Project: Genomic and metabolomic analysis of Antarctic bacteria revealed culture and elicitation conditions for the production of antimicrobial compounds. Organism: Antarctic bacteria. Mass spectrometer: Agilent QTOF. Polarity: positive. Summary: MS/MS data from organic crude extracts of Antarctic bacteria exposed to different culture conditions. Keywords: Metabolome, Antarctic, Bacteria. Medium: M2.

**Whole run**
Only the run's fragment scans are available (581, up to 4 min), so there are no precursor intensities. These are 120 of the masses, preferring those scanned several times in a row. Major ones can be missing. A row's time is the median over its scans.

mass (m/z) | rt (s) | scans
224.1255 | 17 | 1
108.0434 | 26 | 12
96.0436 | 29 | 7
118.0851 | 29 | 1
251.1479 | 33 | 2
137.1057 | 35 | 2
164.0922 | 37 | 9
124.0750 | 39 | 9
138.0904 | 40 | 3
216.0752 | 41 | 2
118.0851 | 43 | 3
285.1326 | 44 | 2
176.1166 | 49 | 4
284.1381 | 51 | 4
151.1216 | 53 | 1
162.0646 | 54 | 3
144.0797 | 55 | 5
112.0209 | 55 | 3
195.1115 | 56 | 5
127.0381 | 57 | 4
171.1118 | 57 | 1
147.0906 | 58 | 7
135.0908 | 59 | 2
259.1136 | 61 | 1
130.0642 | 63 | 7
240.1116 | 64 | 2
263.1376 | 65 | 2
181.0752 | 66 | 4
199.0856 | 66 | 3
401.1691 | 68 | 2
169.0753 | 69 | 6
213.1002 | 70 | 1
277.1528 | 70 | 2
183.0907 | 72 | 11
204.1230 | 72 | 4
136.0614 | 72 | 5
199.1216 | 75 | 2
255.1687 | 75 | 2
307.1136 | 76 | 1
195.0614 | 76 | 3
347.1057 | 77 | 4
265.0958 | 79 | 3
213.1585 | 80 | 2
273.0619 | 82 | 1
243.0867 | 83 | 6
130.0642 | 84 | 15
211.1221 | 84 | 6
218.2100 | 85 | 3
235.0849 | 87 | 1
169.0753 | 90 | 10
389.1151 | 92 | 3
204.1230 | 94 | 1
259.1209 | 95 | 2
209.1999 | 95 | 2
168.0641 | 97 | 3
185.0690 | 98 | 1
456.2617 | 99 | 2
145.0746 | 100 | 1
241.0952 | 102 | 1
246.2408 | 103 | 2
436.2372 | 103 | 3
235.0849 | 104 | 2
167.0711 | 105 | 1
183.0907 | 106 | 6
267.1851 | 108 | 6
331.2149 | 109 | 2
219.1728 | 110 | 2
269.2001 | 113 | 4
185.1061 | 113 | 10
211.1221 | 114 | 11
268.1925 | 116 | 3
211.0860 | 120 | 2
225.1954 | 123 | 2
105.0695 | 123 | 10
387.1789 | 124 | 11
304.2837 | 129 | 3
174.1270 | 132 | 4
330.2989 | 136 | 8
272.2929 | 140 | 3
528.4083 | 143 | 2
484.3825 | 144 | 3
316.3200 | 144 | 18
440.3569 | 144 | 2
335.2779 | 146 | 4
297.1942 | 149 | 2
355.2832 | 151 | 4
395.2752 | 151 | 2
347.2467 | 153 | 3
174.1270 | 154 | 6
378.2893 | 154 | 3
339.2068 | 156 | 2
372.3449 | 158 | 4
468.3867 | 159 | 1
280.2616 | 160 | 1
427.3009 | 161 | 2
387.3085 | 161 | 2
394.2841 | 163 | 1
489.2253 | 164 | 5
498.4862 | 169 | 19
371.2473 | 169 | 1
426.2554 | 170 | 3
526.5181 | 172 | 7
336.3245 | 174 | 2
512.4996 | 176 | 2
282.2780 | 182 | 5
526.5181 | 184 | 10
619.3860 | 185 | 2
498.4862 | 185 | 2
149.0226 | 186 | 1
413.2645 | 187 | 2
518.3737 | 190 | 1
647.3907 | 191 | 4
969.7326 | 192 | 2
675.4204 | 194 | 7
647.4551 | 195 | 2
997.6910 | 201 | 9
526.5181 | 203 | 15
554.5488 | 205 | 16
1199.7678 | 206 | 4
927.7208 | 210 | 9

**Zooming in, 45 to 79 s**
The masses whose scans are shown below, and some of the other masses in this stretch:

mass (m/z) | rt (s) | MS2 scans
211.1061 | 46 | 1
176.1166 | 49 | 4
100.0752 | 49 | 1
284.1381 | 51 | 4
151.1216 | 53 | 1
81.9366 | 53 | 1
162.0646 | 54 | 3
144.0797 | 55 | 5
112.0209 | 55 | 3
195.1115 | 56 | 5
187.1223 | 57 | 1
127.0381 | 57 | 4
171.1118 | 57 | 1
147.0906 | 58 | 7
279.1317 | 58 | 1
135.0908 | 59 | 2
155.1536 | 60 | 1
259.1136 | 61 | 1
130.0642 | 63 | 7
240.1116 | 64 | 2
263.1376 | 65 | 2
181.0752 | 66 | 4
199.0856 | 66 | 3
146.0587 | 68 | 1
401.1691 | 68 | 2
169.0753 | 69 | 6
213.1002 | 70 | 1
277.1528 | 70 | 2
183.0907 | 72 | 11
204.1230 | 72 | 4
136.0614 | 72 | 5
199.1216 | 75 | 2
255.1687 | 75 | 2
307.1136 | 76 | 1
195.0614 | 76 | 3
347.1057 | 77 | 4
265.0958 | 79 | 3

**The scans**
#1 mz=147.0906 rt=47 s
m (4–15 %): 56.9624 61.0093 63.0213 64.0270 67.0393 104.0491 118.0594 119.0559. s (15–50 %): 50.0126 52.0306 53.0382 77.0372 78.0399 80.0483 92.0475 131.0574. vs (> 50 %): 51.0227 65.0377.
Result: Ion C9H11N2+, likely [M+H]+ of C9H10N2; structure open. (p = 0.78).
Structure candidates for C9H10N2 [M+H]+, most likely first:
- Dimethylbenzimidazole, Cc1cc2nc[nH]c2cc1C 49%
- 1,3-Dimethylpyrrolo[1,2-a]pyrazine, Cc1cn2cccc2c(C)n1 6%
- 3,4-Dimethylpyrrolo[1,2-a]pyrazine, Cc1ncc2cccn2c1C 5%
- other 40%
Assigned peaks:
- m/z 104.0491 C7H6N+ (C2H5N lost)
- m/z 80.0483 C5H6N+ (C4H5N lost)
- m/z 77.0372 C6H5+ (C3H6N2 lost)
- m/z 65.0377 C5H5+ (C4H6N2 lost)
- m/z 63.0213 C5H3+ (C4H8N2 lost)
- m/z 53.0382 C4H5+ (C5H6N2 lost)
- m/z 51.0227 C4H3+ (C5H8N2 lost)

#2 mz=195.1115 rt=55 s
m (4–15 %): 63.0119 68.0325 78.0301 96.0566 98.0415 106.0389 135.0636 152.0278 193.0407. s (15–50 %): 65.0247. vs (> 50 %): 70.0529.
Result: Ion C10H15N2O2+, likely [M+H]+ of C10H14N2O2; structure open. A better scan would help confirm this. (p = 0.76)

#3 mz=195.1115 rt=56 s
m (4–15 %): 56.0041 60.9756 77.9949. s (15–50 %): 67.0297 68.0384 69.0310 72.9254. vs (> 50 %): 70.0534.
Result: Ion C10H15N2O2+, likely [M+H]+ of C10H14N2O2; structure open. A better scan would help confirm this. (p = 0.76).
Assigned peaks:
- m/z 67.0297 C3H3N2+

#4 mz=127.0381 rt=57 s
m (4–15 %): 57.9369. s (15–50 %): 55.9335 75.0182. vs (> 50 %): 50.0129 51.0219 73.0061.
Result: Composition C6H7O3+; not identified further. A better scan would help confirm this. Much of the strong signal is not assigned to this ion.

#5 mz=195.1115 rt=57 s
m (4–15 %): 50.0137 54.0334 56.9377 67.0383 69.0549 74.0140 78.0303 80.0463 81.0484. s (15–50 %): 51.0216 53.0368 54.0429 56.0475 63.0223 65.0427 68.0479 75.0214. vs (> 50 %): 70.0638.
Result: Best ion formula, uncertain: C10H15N2O2+. (p = 0.72).
Assigned peaks:
- m/z 70.0638 C4H8N+
- m/z 68.0479 C4H6N+
- m/z 63.0223 C5H3+
- m/z 54.0334 C3H4N+
- m/z 53.0368 C4H5+
- m/z 51.0216 C4H3+

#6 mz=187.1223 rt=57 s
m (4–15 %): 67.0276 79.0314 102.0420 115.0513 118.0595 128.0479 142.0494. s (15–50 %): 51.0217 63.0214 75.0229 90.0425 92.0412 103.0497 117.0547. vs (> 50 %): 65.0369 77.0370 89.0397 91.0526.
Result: Composition C12H15N2+; not identified further. (p = 0.99).
Assigned peaks:
- m/z 128.0479 C9H6N+ (C3H9N lost)
- m/z 91.0526 C7H7+ (C5H8N2 lost)
- m/z 89.0397 C7H5+ (C5H10N2 lost)
- m/z 77.0370 C6H5+
- m/z 67.0276 C3H3N2+
- m/z 65.0369 C5H5+
- m/z 63.0214 C5H3+
- m/z 51.0217 C4H3+

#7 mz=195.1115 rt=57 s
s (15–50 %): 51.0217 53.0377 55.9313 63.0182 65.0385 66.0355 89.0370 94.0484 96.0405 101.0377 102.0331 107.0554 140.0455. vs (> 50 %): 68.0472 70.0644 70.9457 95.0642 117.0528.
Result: Composition C10H15N2O2+; not identified further. A better scan would help confirm this. Much of the strong signal is not assigned to this ion.

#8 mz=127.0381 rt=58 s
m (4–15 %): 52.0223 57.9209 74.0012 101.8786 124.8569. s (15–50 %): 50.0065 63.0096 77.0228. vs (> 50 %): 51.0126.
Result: Best ion formula, uncertain: C6H7O3+. Much of the strong signal is not assigned to this ion.

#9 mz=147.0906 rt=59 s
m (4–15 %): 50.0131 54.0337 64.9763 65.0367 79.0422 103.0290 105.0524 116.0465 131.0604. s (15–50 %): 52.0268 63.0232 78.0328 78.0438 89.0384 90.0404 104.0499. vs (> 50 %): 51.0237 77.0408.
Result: Ion C9H11N2+, likely [M+H]+ of C9H10N2; structure open. (p = 0.91).
Structure candidates for C9H10N2 [M+H]+, most likely first:
- Dimethylbenzimidazole, Cc1cc2nc[nH]c2cc1C 22%
- other 78%
Assigned peaks:
- m/z 131.0604 C8H7N2+ (CH4 lost)
- m/z 104.0499 C7H6N+ (C2H5N lost)
- m/z 89.0384 C7H5+ (C2H6N2 lost)
- m/z 78.0328 C5H4N+ (C4H7N lost)
- m/z 65.0367 C5H5+ (C4H6N2 lost)
- m/z 63.0232 C5H3+ (C4H8N2 lost)
- m/z 51.0237 C4H3+ (C5H8N2 lost)

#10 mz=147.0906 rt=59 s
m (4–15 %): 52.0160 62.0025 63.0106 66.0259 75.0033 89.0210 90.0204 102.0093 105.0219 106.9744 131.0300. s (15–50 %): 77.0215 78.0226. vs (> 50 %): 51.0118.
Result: Composition C9H11N2+; not identified further. This ion alone may not settle the call. (p = 0.93).
Assigned peaks:
- m/z 62.0025 C4N+ (C5H11N lost)

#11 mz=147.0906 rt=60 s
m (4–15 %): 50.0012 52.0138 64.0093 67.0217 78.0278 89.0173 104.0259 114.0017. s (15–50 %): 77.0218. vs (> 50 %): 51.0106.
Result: Composition C9H11N2+; not identified further. This ion alone may not settle the call. (p = 0.93).
Assigned peaks:
- m/z 50.0012 C3N+ (C6H11N lost)

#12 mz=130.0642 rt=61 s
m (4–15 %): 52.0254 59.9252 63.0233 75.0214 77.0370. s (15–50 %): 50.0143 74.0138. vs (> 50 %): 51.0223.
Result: [M+H]+ of Quinoline (C9H7N); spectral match. c1ccc2ncccc2c1.
Assigned peaks:
- m/z 77.0370 C6H5+ phenyl
- m/z 63.0233 C5H3+ (C4H5N lost)
- m/z 51.0223 C4H3+ (C5H5N lost)

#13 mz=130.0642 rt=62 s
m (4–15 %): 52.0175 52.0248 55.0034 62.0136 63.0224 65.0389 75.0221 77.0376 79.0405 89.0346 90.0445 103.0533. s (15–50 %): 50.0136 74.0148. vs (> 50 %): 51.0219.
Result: Tentative: Quinoline (C9H7N, [M+H]+), c1cccc2cccnc12, or a close isomer.
Assigned peaks:
- m/z 103.0533 C8H7+ (HCN lost)
- m/z 77.0376 C6H5+ (C3H3N lost)
- m/z 63.0224 C5H3+ (C4H5N lost)
- m/z 51.0219 C4H3+ (C5H5N lost)

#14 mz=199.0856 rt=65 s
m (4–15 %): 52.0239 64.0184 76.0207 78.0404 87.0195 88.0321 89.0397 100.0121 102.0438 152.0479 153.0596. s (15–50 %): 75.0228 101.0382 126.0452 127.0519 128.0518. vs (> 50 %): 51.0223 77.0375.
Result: Ion C12H11N2O+, likely [M+H]+ of C12H10N2O; structure open. (p = 0.98).
Assigned peaks:
- m/z 152.0479 C11H6N+ (CH5NO lost)
- m/z 101.0382 C8H5+ (C4H6N2O lost)
- m/z 89.0397 C7H5+
- m/z 77.0375 C6H5+
- m/z 64.0184 C4H2N+
- m/z 51.0223 C4H3+

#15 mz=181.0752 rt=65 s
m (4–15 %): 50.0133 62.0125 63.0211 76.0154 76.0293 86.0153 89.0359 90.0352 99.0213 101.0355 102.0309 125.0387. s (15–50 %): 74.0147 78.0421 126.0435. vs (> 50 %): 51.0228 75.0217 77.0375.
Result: Composition C12H9N2+; not identified further. (p = 0.96).
Assigned peaks:
- m/z 77.0375 C6H5+
- m/z 63.0211 C5H3+
- m/z 51.0228 C4H3+

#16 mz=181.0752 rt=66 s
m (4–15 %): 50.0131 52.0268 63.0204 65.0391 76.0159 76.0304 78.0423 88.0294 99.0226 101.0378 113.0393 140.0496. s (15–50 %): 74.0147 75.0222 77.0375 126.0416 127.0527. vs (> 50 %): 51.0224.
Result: Composition C12H9N2+; not identified further. (p = 0.96).
Assigned peaks:
- m/z 140.0496 C10H6N+ (C2H3N lost)
- m/z 127.0527 C10H7+ (C2H2N2 lost)
- m/z 113.0393 C9H5+ (C3H4N2 lost)
- m/z 101.0378 C8H5+ (C4H4N2 lost)
- m/z 77.0375 C6H5+
- m/z 65.0391 C5H5+
- m/z 51.0224 C4H3+

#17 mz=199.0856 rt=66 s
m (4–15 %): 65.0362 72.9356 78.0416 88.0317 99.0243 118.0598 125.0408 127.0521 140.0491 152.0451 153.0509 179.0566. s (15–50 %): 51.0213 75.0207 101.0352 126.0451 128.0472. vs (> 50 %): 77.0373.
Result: Composition C12H11N2O+; not identified further. This ion alone may not settle the call. (p = 0.94).
Assigned peaks:
- m/z 140.0491 C10H6N+ (C2H5NO lost)
- m/z 77.0373 C6H5+
- m/z 51.0213 C4H3+

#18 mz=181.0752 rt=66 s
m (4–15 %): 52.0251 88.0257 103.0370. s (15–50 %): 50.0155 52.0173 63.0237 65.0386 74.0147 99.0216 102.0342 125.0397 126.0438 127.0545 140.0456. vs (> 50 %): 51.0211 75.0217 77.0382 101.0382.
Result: Composition C12H9N2+; not identified further. (p = 0.96).
Assigned peaks:
- m/z 127.0545 C10H7+ (C2H2N2 lost)
- m/z 102.0342 C7H4N+ (C5H5N lost)
- m/z 101.0382 C8H5+ (C4H4N2 lost)
- m/z 77.0382 C6H5+
- m/z 65.0386 C5H5+
- m/z 63.0237 C5H3+
- m/z 52.0173 C3H2N+
- m/z 51.0211 C4H3+

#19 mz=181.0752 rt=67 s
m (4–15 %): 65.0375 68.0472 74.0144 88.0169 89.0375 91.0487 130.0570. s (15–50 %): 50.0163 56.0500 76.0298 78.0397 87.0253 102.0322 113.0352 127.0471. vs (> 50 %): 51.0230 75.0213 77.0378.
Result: Composition C12H9N2+; not identified further. (p = 0.96).
Assigned peaks:
- m/z 102.0322 C7H4N+ (C5H5N lost)
- m/z 89.0375 C7H5+ (C5H4N2 lost)
- m/z 77.0378 C6H5+
- m/z 65.0375 C5H5+
- m/z 51.0230 C4H3+

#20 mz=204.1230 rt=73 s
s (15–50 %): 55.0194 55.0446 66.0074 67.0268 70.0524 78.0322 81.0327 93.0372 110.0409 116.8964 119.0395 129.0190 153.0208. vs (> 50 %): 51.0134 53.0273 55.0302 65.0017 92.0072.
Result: Best ion formula, uncertain: C10H14N5+. A better scan would help confirm this. Much of the strong signal is not assigned to this ion.

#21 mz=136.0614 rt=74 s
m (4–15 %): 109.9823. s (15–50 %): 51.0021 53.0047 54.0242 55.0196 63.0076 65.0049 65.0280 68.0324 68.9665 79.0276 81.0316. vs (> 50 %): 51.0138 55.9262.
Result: Best ion formula, uncertain: C5H6N5+. A better scan would help confirm this. Much of the strong signal is not assigned to this ion.

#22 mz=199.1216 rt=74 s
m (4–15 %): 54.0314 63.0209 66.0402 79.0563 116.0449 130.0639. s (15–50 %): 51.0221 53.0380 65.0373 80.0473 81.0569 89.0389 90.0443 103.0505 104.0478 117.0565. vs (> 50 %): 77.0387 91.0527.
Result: Ion C13H15N2+, likely [M+H]+ of C13H14N2; structure open. (p = 0.80).
Assigned peaks:
- m/z 130.0639 C9H8N+ (C4H7N lost)
- m/z 104.0478 C7H6N+ (C6H9N lost)
- m/z 91.0527 C7H7+
- m/z 89.0389 C7H5+
- m/z 77.0387 C6H5+
- m/z 65.0373 C5H5+
- m/z 53.0380 C4H5+
- m/z 51.0221 C4H3+

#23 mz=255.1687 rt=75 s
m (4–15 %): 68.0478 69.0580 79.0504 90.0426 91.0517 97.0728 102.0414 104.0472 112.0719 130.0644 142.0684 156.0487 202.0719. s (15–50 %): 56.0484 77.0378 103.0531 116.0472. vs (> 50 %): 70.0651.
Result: Low-mass fragments fit 70.0651 C4H8N+, 56.0484 C3H6N+. Often a marker: 70.0651 (proline immonium); isomers are possible. Ranked ion formulas (unconfirmed): C13H23N2O3+, score 0.32. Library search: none.

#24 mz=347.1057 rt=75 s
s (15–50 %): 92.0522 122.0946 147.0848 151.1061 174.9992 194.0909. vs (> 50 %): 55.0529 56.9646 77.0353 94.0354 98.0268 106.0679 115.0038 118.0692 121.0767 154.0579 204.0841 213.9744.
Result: Low-mass fragments fit 151.1061 C5H15N2O3+, 55.0529 C4H7+. No confident formula. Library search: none.

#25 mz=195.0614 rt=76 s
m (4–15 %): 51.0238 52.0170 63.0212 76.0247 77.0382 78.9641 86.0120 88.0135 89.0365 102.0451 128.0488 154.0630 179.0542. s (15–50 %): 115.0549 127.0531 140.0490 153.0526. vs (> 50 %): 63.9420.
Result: Best ion formula, uncertain: C8H12NaO4+. This ion alone may not settle the call. Much of the strong signal is not assigned to this ion.

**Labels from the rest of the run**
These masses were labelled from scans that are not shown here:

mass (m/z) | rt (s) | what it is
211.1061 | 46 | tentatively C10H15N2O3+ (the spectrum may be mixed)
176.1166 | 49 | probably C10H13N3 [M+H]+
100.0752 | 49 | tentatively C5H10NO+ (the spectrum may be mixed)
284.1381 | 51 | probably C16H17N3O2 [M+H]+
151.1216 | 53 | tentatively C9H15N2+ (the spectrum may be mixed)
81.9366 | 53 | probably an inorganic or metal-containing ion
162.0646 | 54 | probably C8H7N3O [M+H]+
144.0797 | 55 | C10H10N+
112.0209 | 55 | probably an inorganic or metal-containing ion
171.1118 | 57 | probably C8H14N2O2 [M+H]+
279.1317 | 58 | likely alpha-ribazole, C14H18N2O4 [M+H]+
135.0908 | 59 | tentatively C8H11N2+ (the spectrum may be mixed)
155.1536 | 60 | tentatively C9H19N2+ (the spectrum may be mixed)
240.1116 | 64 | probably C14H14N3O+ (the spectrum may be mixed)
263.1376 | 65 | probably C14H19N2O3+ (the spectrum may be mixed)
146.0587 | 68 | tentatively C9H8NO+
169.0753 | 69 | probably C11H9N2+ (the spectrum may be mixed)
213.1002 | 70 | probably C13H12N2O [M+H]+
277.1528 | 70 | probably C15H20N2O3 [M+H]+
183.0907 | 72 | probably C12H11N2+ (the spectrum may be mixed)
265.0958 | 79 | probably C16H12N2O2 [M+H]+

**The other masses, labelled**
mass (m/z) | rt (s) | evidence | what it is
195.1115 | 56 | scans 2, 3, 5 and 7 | probably C10H14N2O2 [M+H]+
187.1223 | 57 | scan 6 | C12H15N2+
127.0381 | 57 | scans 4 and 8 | probably C6H7O3+ (the spectrum may be mixed)
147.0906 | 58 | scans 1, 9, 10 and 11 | probably C9H10N2 [M+H]+
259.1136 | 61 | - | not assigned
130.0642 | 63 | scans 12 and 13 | putatively Quinoline, C9H7N [M+H]+
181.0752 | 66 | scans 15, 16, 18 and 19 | C12H9N2+
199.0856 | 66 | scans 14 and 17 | probably C12H10N2O [M+H]+
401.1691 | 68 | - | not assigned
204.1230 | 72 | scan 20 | tentatively C10H14N5+ (the spectrum may be mixed)
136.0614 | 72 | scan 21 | tentatively C5H6N5+ (the spectrum may be mixed)
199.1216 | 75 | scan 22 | probably C13H14N2 [M+H]+
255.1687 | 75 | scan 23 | not assigned
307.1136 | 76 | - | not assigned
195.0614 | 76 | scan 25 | tentatively C8H12NaO4+ (the spectrum may be mixed)
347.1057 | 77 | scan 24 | not assigned